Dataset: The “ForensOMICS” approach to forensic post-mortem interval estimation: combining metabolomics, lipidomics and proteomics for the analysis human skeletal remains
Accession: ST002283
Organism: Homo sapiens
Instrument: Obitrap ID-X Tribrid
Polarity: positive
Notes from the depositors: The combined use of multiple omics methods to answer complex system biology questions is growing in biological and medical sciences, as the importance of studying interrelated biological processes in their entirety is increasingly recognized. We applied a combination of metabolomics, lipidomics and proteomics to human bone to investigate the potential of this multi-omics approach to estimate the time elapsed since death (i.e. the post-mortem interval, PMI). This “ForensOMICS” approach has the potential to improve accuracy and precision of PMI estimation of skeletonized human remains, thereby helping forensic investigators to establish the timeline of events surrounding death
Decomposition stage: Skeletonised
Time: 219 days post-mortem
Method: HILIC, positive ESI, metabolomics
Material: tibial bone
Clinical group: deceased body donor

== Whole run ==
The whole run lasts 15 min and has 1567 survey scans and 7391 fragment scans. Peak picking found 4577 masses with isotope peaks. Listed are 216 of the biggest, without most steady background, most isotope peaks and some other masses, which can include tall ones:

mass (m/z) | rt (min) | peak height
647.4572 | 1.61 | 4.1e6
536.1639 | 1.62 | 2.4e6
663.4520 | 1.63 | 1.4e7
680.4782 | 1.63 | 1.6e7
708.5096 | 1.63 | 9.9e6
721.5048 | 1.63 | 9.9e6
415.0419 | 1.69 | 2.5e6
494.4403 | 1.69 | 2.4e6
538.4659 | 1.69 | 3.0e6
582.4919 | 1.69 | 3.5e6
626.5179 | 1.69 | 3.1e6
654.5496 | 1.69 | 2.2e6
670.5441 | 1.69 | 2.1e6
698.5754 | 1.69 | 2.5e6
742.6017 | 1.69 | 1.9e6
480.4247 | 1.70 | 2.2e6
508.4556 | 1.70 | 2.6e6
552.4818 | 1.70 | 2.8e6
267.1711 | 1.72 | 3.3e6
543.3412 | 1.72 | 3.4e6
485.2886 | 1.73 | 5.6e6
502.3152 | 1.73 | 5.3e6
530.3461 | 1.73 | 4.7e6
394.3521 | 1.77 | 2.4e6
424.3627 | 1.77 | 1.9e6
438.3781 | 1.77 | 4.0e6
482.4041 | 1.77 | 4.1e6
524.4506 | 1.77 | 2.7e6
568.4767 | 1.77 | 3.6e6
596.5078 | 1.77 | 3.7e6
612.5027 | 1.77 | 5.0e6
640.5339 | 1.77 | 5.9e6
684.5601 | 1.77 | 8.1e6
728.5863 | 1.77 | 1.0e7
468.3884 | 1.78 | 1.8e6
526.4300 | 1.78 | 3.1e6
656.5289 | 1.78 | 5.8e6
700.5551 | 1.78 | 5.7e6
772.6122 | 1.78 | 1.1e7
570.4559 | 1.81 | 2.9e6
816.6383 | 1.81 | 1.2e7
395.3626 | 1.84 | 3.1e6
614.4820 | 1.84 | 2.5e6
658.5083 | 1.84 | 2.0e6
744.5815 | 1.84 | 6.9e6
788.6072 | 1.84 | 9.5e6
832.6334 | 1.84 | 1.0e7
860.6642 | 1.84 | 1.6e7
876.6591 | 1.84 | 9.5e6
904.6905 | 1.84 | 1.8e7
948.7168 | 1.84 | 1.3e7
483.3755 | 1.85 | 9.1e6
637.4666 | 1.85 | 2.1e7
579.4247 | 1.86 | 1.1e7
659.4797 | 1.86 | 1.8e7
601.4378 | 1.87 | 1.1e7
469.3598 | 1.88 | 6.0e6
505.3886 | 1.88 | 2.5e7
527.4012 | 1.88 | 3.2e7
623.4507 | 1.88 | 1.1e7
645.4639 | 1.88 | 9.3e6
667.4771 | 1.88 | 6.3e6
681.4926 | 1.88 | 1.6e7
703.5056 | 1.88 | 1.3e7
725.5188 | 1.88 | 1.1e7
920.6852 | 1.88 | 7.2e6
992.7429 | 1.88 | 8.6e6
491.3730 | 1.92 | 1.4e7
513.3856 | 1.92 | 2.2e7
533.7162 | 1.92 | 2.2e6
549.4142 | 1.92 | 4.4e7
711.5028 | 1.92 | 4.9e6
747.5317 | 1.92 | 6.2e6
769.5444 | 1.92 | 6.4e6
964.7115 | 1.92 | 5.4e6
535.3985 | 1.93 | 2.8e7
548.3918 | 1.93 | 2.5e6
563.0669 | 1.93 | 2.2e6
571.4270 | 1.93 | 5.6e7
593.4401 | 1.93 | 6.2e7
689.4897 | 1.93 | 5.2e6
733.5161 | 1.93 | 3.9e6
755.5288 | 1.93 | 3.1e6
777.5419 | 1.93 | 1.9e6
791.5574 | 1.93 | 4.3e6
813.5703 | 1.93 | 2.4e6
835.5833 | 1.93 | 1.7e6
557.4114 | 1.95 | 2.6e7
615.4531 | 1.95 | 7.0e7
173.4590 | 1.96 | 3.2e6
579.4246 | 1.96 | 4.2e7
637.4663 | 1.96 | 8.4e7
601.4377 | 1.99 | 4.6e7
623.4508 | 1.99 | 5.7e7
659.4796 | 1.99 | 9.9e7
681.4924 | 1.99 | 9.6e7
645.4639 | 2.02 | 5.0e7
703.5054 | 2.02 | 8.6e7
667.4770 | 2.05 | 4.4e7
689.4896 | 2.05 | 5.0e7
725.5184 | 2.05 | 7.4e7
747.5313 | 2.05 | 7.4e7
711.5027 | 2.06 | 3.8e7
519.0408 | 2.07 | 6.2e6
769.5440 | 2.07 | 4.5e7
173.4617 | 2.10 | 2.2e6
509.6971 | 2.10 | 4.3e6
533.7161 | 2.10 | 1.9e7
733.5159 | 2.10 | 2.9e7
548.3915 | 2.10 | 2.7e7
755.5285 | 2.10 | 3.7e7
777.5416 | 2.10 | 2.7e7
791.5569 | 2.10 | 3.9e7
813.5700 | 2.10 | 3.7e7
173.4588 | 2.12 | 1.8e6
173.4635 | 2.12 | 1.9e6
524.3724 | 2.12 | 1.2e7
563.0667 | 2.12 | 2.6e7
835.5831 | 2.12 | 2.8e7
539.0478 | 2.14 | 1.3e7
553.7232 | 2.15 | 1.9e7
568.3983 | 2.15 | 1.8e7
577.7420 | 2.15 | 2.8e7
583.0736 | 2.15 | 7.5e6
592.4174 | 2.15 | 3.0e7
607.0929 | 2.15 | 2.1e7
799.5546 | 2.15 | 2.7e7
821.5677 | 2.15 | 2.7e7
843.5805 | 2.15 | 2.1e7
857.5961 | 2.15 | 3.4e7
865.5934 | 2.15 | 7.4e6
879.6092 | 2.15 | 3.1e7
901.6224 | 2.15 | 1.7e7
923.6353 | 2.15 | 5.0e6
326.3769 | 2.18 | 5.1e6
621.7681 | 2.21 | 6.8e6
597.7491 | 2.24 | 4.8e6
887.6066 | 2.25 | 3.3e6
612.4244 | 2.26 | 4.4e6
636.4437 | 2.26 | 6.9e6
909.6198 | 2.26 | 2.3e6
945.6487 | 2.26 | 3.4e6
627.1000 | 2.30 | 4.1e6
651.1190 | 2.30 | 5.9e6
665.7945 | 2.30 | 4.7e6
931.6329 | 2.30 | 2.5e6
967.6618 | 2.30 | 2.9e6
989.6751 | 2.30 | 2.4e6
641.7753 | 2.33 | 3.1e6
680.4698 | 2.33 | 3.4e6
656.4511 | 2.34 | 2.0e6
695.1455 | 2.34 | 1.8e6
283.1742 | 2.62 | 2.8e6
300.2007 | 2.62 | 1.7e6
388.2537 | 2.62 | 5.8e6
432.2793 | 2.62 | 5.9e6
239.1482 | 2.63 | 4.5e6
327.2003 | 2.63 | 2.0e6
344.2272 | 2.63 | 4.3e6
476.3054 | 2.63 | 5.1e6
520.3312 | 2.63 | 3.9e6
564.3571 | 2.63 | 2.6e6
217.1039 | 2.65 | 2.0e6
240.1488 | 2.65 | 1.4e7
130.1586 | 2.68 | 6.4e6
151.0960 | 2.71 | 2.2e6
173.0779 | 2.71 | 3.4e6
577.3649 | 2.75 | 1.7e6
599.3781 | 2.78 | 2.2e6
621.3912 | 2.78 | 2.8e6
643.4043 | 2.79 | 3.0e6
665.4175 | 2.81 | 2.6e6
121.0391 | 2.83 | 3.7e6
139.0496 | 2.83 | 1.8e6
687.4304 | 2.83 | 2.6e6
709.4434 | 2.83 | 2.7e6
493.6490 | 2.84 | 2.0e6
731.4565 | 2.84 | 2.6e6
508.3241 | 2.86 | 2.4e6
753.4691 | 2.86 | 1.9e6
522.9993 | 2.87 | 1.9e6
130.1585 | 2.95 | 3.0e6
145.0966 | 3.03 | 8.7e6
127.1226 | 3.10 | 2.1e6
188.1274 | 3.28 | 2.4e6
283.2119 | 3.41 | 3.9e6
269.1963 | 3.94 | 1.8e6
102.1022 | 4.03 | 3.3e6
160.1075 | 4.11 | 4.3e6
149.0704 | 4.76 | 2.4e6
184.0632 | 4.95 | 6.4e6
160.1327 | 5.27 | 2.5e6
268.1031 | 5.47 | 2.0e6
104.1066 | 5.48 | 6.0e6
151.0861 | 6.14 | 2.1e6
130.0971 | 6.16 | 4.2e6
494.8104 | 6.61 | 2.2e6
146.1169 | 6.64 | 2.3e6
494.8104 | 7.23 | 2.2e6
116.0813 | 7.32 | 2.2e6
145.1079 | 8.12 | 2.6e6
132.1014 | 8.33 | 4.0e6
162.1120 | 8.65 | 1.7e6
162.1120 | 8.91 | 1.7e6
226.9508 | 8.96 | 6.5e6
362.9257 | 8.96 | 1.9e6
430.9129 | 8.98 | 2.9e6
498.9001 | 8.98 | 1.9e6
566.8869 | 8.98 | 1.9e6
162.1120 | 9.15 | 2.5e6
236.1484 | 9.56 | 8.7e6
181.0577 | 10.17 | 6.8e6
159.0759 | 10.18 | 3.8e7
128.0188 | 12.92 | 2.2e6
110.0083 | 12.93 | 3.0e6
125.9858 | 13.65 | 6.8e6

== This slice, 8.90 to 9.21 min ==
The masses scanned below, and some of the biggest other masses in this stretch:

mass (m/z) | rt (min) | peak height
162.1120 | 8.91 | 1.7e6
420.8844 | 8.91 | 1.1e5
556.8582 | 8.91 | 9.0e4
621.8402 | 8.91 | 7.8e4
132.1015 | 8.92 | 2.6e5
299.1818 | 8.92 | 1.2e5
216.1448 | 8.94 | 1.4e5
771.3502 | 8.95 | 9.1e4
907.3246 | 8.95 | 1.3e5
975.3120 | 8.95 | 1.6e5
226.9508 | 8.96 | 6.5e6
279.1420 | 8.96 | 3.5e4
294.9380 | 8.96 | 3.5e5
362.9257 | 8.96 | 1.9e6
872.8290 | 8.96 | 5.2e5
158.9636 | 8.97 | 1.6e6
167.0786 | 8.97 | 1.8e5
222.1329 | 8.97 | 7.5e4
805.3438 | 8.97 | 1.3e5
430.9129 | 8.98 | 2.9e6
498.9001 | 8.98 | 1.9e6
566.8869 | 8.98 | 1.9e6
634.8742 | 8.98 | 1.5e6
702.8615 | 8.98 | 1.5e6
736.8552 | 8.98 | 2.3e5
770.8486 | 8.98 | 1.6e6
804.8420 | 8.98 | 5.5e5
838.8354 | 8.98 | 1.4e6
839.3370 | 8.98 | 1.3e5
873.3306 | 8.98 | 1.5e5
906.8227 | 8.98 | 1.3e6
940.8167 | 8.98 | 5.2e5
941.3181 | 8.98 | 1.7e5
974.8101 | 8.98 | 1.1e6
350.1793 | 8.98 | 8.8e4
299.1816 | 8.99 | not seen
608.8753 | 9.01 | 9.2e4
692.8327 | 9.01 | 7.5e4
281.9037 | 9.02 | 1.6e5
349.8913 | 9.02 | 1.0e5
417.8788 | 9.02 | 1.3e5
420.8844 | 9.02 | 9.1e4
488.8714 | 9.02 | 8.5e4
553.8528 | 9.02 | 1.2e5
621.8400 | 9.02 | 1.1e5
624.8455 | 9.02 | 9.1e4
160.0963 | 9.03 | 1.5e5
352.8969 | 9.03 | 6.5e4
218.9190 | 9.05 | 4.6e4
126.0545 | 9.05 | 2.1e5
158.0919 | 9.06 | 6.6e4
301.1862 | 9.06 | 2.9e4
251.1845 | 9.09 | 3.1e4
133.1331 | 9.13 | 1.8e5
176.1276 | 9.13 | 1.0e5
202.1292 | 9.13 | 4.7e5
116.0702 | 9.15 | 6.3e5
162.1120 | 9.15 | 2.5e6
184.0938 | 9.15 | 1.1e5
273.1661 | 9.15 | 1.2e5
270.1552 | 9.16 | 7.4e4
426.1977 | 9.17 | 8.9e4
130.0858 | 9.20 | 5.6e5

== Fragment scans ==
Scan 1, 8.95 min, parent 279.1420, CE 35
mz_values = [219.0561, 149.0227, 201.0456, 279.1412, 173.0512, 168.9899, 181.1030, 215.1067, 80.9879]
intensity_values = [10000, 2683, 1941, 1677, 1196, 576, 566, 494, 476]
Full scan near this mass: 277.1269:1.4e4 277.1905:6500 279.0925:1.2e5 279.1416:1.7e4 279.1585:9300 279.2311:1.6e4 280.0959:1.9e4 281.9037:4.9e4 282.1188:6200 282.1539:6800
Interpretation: The ion is C11H20N4NaO3+. This ion alone may not settle the call. The spectrum may be mixed.

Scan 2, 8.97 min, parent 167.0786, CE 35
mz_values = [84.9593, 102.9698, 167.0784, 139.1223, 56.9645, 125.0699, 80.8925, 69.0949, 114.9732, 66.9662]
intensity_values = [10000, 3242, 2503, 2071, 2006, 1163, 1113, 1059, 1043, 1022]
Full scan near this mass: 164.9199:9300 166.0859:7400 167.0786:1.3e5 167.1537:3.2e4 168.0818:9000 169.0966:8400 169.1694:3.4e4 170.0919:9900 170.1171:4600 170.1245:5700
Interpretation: Reads as inorganic or metal-containing ion. (p = 0.80)

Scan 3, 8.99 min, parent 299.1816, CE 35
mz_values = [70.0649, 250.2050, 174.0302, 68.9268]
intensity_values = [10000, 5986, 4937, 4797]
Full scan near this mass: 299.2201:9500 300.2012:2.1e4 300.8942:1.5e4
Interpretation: The ion is C12H23N6O3+. A better scan would help confirm this.

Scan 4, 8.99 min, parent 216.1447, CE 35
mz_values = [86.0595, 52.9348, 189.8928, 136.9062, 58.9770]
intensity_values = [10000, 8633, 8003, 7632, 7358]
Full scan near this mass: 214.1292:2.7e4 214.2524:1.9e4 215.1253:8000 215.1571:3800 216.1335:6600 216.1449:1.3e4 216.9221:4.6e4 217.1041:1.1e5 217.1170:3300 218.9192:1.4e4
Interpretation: The ion is C8H18N5O2+. A better scan would help confirm this. Much of the strong signal is not assigned to this ion.

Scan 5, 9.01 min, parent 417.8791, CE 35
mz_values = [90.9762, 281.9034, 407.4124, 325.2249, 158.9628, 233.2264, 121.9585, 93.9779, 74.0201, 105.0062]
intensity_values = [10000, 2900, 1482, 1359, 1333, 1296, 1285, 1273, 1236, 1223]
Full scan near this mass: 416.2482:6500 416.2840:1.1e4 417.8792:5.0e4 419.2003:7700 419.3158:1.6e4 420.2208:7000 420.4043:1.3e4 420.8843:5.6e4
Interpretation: Reads as inorganic or metal-containing ion. A better scan would help confirm this. (p = 0.78)

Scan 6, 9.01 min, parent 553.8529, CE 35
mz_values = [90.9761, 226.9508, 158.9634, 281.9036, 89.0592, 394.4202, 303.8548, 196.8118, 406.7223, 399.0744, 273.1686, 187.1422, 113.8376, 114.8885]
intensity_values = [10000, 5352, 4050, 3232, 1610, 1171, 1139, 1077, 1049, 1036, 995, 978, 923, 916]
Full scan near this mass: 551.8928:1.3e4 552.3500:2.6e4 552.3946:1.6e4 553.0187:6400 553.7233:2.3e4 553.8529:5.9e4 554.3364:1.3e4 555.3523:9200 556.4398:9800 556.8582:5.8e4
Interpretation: Reads as inorganic or metal-containing ion. (p = 0.80)

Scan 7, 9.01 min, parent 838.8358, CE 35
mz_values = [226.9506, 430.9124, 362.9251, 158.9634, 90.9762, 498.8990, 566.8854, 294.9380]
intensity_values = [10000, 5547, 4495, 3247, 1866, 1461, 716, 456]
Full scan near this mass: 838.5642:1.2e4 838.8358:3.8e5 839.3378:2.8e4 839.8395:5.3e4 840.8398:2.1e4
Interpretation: Reads as salt cluster ion. A better scan would help confirm this. (p = 0.88)

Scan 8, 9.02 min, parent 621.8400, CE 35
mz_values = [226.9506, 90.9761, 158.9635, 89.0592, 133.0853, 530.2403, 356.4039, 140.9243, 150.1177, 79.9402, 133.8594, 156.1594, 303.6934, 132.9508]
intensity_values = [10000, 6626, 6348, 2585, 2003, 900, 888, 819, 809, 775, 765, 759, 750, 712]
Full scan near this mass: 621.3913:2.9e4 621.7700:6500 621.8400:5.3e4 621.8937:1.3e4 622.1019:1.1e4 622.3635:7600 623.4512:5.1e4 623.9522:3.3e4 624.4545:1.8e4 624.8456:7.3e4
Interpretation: Reads as inorganic or metal-containing ion. (p = 0.80) The spectrum may be mixed.

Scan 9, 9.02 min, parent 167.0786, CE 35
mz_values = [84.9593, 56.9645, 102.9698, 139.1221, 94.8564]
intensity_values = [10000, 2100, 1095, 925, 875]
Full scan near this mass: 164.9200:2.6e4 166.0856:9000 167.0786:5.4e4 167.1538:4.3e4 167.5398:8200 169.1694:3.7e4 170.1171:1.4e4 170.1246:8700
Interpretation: Reads as inorganic or metal-containing ion. (p = 0.80)

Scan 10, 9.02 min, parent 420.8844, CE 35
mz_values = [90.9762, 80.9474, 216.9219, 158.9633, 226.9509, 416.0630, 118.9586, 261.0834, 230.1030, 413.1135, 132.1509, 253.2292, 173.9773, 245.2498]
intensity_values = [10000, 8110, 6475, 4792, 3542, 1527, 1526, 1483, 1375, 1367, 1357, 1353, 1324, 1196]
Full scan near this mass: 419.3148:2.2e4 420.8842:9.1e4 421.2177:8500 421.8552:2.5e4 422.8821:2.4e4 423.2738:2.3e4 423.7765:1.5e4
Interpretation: Reads as inorganic or metal-containing ion. (p = 0.80)

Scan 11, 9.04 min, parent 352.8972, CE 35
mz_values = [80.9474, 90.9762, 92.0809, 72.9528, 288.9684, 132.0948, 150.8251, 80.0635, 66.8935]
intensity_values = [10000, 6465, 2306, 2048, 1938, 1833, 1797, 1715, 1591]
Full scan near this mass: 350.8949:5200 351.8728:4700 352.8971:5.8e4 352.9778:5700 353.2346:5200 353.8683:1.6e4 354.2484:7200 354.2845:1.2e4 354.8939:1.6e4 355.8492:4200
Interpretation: Reads as inorganic or metal-containing ion. (p = 0.65)

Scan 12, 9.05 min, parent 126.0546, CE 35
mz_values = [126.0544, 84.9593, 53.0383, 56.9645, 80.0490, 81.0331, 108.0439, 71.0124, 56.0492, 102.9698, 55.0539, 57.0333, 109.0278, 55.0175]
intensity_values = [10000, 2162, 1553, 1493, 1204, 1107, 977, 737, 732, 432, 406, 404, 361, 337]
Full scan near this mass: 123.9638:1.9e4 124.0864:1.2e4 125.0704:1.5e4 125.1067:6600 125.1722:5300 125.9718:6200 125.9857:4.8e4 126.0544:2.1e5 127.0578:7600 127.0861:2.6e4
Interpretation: Ion C6H8NO2+, likely [M+H]+ of C6H7NO2; structure open. (p = 0.80).
Possible structures for C6H7NO2 [M+H]+ (probability): 7-methyl-4H-1,4-oxazepin-5-one, CC1=CC(=O)NC=CO1 (0.09) | 2-methyl-4H-1,4-oxazepin-5-one, CC1=CNC(=O)C=CO1 (0.06) | Cc1occc(=O)c1N (in silico) (0.04) | 2-methyl-1,4-oxazepin-6-ol, CC1=CN=CC(O)=CO1 (0.03) | Cc1c(N)occc1=O (in silico) (0.03) | other (0.75)
Fragment ions: 53.0383 C4H5+ (loss of C2H3NO2) | 55.0175 C3H3O+ (loss of C3H5NO) | 55.0539 C4H7+ (loss of C2HNO2) | 56.0492 C3H6N+ (loss of C3H2O2) | 57.0333 C3H5O+ (loss of C3H3NO) | 71.0124 C3H3O2+ (loss of C3H5N) | 80.0490 C5H6N+ (loss of CH2O2) | 81.0331 C5H5O+ (loss of CH3NO) | 108.0439 C6H6NO+ (loss of H2O) | 109.0278 C6H5O2+ (loss of NH3) | 126.0544 C6H8NO2+ (precursor)

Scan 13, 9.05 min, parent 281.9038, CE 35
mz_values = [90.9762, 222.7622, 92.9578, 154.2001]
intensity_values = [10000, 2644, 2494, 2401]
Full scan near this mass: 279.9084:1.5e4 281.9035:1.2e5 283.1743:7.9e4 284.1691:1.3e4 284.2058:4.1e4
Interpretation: Reads as inorganic or metal-containing ion. (p = 0.65)

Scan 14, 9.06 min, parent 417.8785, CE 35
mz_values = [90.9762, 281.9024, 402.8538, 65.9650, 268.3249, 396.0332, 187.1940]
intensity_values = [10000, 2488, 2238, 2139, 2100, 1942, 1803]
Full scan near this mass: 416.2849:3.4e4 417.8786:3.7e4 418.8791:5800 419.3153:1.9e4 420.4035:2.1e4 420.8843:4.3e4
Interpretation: Reads as inorganic or metal-containing ion. (p = 0.65)

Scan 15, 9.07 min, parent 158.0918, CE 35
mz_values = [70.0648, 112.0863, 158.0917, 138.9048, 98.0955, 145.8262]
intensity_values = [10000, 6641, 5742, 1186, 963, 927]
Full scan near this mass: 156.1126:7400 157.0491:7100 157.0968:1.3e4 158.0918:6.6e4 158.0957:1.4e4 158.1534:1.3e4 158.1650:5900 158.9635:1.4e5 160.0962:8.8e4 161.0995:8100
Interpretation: Mass differences fit CH2O2 to 112.0863. Ranked ion formulas (unconfirmed): C6H12N3O2+, score 0.78. Top candidate: [M+H]+ of C6H11N3O2. Under C6H12N3O2+: fragments: 112.0863 C5H10N3+, 70.0648 C4H8N+.

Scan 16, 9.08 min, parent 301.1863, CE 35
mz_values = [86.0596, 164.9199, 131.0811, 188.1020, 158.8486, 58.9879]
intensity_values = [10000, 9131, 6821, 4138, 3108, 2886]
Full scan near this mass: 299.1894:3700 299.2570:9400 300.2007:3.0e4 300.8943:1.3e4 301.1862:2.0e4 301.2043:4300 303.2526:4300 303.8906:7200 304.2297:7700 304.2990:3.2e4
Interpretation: Ion C13H25N4O4+, likely [M+H]+ of C13H24N4O4; structure open. (p = 0.93). Likely class: Carboxylic acids and derivatives. A better scan would help confirm this.
Possible structures for C13H24N4O4 [M+H]+ (probability): CC(C)CC(N)C(=O)NCC(=O)N1CC(O)CC1C(N)=O (in silico) (0.13) | CCC(C)C(N)C(=O)NCC(=O)N1CC(O)CC1C(N)=O (in silico) (0.07) | other (0.80)
Fragment ions: 86.0596 C4H8NO+ | 131.0811 C5H11N2O2+ (loss of C8H14N2O2) | 188.1020 C7H14N3O3+ (loss of C6H11NO)

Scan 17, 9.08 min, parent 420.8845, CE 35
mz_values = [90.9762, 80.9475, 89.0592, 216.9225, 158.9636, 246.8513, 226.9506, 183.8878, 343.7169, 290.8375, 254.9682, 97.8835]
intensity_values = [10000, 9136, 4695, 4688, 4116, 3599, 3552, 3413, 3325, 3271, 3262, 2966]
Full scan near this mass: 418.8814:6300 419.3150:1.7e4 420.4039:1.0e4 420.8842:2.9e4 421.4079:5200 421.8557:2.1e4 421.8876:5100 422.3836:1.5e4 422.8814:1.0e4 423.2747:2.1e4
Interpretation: Reads as inorganic or metal-containing ion. A better scan would help confirm this. (p = 0.78)

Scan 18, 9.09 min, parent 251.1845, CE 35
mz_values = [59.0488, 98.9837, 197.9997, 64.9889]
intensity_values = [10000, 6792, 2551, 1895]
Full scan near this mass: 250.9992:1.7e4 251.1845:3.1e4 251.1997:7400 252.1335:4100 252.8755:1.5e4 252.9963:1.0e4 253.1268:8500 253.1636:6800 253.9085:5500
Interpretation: Best ion formula, uncertain: C12H27O5+. Much of the strong signal is not assigned to this ion.

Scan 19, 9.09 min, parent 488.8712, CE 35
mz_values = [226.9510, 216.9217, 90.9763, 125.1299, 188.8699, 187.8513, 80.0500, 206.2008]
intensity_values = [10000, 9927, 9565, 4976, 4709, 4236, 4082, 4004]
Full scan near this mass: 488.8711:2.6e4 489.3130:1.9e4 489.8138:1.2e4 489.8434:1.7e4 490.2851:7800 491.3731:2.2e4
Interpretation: Reads as inorganic or metal-containing ion. (p = 0.65)

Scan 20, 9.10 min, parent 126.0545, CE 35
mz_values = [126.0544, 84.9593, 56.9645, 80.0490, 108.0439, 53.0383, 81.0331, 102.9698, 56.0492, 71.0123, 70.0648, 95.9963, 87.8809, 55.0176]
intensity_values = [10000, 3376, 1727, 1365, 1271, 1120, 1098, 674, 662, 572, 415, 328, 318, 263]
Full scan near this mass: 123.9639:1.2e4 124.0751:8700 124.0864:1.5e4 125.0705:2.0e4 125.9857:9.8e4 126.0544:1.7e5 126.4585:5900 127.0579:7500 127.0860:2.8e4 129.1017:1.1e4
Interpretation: Ion C6H8NO2+, likely [M+H]+ of C6H7NO2; structure open. (p = 0.76).
Possible structures for C6H7NO2 [M+H]+ (probability): 2-methyl-4H-1,4-oxazepin-5-one, CC1=CNC(=O)C=CO1 (0.05) | 5-hydroxy-2-methyl-3H-pyridin-4-one, CC1=NC=C(O)C(=O)C1 (0.04) | 5-hydroxy-6-methyl-3H-pyridin-4-one, CC1=C(O)C(=O)CC=N1 (0.03) | other (0.88)
Fragment ions: 53.0383 C4H5+ (loss of C2H3NO2) | 55.0176 C3H3O+ (loss of C3H5NO) | 56.0492 C3H6N+ (loss of C3H2O2) | 70.0648 C4H8N+ (loss of C2O2) | 71.0123 C3H3O2+ (loss of C3H5N) | 80.0490 C5H6N+ (loss of CH2O2) | 81.0331 C5H5O+ (loss of CH3NO) | 108.0439 C6H6NO+ (loss of H2O) | 126.0544 C6H8NO2+ (precursor)

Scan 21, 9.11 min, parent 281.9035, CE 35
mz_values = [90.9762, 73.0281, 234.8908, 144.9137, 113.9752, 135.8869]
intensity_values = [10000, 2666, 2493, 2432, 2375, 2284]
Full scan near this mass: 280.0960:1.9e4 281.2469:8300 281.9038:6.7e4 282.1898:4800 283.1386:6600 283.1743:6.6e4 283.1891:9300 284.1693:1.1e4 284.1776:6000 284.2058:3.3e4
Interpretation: Reads as inorganic or metal-containing ion. (p = 0.65)

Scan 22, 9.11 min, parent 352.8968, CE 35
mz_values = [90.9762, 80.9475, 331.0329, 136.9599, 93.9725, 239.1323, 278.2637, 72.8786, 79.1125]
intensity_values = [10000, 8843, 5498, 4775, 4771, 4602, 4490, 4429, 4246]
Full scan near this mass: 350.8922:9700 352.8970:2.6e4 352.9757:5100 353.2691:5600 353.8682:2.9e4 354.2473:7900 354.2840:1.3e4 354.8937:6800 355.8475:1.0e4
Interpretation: Reads as inorganic or metal-containing ion. A better scan would help confirm this. (p = 0.78)

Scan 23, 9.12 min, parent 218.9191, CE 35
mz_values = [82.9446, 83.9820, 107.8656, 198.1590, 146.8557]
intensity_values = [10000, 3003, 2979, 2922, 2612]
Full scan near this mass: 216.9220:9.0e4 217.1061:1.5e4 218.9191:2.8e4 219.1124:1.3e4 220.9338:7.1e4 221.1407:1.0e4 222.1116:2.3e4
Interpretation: Reads as inorganic or metal-containing ion. (p = 0.65)

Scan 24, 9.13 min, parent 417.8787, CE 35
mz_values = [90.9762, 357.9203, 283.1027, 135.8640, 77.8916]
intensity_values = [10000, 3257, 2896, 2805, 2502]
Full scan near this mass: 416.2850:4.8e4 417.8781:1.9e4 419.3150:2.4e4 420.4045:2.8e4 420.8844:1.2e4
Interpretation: Reads as inorganic or metal-containing ion. (p = 0.65)

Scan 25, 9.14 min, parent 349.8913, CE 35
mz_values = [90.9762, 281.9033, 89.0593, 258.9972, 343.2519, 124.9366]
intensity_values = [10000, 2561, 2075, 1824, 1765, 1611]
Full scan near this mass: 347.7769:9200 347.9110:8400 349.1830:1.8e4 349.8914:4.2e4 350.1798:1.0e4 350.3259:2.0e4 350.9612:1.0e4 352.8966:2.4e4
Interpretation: Reads as inorganic or metal-containing ion. A better scan would help confirm this. (p = 0.78)

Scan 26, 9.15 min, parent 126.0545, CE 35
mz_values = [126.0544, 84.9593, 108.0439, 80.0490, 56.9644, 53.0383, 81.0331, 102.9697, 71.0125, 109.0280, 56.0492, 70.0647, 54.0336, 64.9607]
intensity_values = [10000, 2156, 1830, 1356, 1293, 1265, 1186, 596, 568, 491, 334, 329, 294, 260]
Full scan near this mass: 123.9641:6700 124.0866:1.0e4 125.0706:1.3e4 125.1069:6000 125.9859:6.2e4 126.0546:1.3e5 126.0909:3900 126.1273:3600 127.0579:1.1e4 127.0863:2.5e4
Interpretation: Ion C6H8NO2+, likely [M+H]+ of C6H7NO2; structure open. (p = 0.76).
Possible structures for C6H7NO2 [M+H]+ (probability): 2-methyl-4H-1,4-oxazepin-5-one, CC1=CNC(=O)C=CO1 (0.05) | 5-hydroxy-2-methyl-3H-pyridin-4-one, CC1=NC=C(O)C(=O)C1 (0.04) | 5-hydroxy-6-methyl-3H-pyridin-4-one, CC1=C(O)C(=O)CC=N1 (0.03) | other (0.88)
Fragment ions: 53.0383 C4H5+ (loss of C2H3NO2) | 54.0336 C3H4N+ (loss of C3H4O2) | 56.0492 C3H6N+ (loss of C3H2O2) | 70.0647 C4H8N+ (loss of C2O2) | 71.0125 C3H3O2+ (loss of C3H5N) | 80.0490 C5H6N+ (loss of CH2O2) | 81.0331 C5H5O+ (loss of CH3NO) | 108.0439 C6H6NO+ (loss of H2O) | 109.0280 C6H5O2+ (loss of NH3) | 126.0544 C6H8NO2+ (precursor)

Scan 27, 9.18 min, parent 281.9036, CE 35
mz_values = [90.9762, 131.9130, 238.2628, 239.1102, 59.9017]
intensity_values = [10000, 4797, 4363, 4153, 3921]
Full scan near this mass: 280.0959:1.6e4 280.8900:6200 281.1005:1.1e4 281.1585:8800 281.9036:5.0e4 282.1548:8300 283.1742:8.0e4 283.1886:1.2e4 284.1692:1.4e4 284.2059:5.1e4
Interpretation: Reads as inorganic or metal-containing ion. (p = 0.65)

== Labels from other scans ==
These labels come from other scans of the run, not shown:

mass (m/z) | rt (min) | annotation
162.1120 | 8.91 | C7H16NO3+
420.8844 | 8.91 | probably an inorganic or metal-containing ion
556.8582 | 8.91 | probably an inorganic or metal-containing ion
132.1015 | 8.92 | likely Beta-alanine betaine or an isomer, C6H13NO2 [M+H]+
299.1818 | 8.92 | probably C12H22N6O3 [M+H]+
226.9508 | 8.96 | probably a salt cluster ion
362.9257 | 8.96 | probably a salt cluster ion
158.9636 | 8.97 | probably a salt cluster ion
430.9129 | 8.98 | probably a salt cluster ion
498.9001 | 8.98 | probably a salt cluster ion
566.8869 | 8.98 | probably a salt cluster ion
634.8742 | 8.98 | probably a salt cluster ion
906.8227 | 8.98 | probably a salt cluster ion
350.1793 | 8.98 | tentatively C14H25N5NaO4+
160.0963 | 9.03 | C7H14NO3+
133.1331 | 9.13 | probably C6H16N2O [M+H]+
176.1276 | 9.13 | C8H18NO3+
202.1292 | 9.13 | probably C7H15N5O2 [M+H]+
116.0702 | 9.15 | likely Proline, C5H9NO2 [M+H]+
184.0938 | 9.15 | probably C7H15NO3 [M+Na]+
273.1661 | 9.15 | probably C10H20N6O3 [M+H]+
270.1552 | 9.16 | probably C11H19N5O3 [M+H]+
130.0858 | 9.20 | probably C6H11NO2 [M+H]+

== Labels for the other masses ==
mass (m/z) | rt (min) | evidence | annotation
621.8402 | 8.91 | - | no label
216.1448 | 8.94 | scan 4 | probably C8H18N5O2+ (the spectrum may be mixed)
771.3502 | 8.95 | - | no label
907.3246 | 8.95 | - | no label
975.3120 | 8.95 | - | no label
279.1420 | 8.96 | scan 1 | probably C11H20N4NaO3+ (the spectrum may be mixed)
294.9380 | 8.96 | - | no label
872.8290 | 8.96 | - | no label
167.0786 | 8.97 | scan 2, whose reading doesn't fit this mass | no label
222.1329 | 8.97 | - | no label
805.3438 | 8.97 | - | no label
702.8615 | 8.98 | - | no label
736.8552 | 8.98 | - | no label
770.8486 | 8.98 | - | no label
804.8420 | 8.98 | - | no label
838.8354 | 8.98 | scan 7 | probably a salt cluster ion
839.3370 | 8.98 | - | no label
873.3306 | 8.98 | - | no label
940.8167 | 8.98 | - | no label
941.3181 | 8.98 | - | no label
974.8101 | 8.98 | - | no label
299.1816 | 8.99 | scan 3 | probably C12H23N6O3+ (not in the survey scan, so doubtful)
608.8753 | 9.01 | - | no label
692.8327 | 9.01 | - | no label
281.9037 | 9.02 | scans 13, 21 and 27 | probably an inorganic or metal-containing ion
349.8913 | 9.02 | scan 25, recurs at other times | probably an inorganic or metal-containing ion (perhaps background, or a peak's tail)
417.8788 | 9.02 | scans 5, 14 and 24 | probably an inorganic or metal-containing ion
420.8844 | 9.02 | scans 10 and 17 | probably an inorganic or metal-containing ion
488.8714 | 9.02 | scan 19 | probably an inorganic or metal-containing ion
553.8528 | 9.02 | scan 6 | probably an inorganic or metal-containing ion
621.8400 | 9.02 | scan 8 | probably an inorganic or metal-containing ion
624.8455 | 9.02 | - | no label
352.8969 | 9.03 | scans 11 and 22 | probably an inorganic or metal-containing ion
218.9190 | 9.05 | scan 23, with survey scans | probably an isotope peak of 216.9220
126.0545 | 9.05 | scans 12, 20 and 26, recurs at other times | probably C6H7NO2 [M+H]+ (perhaps background, or a peak's tail)
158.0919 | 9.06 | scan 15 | no label
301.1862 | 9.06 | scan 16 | probably C13H24N4O4 [M+H]+
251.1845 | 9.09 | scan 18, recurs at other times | tentatively C12H27O5+ (the spectrum may be mixed) (perhaps background, or a peak's tail)
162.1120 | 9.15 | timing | probably [M+H]+ of the molecule that gives 184.0938 (C7H15NO3)
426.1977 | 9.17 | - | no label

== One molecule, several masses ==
- At 9.15 min, 2 masses probably come from one molecule, C7H15NO3: 184.0938 [M+Na]+ and 162.1120 [M+H]+.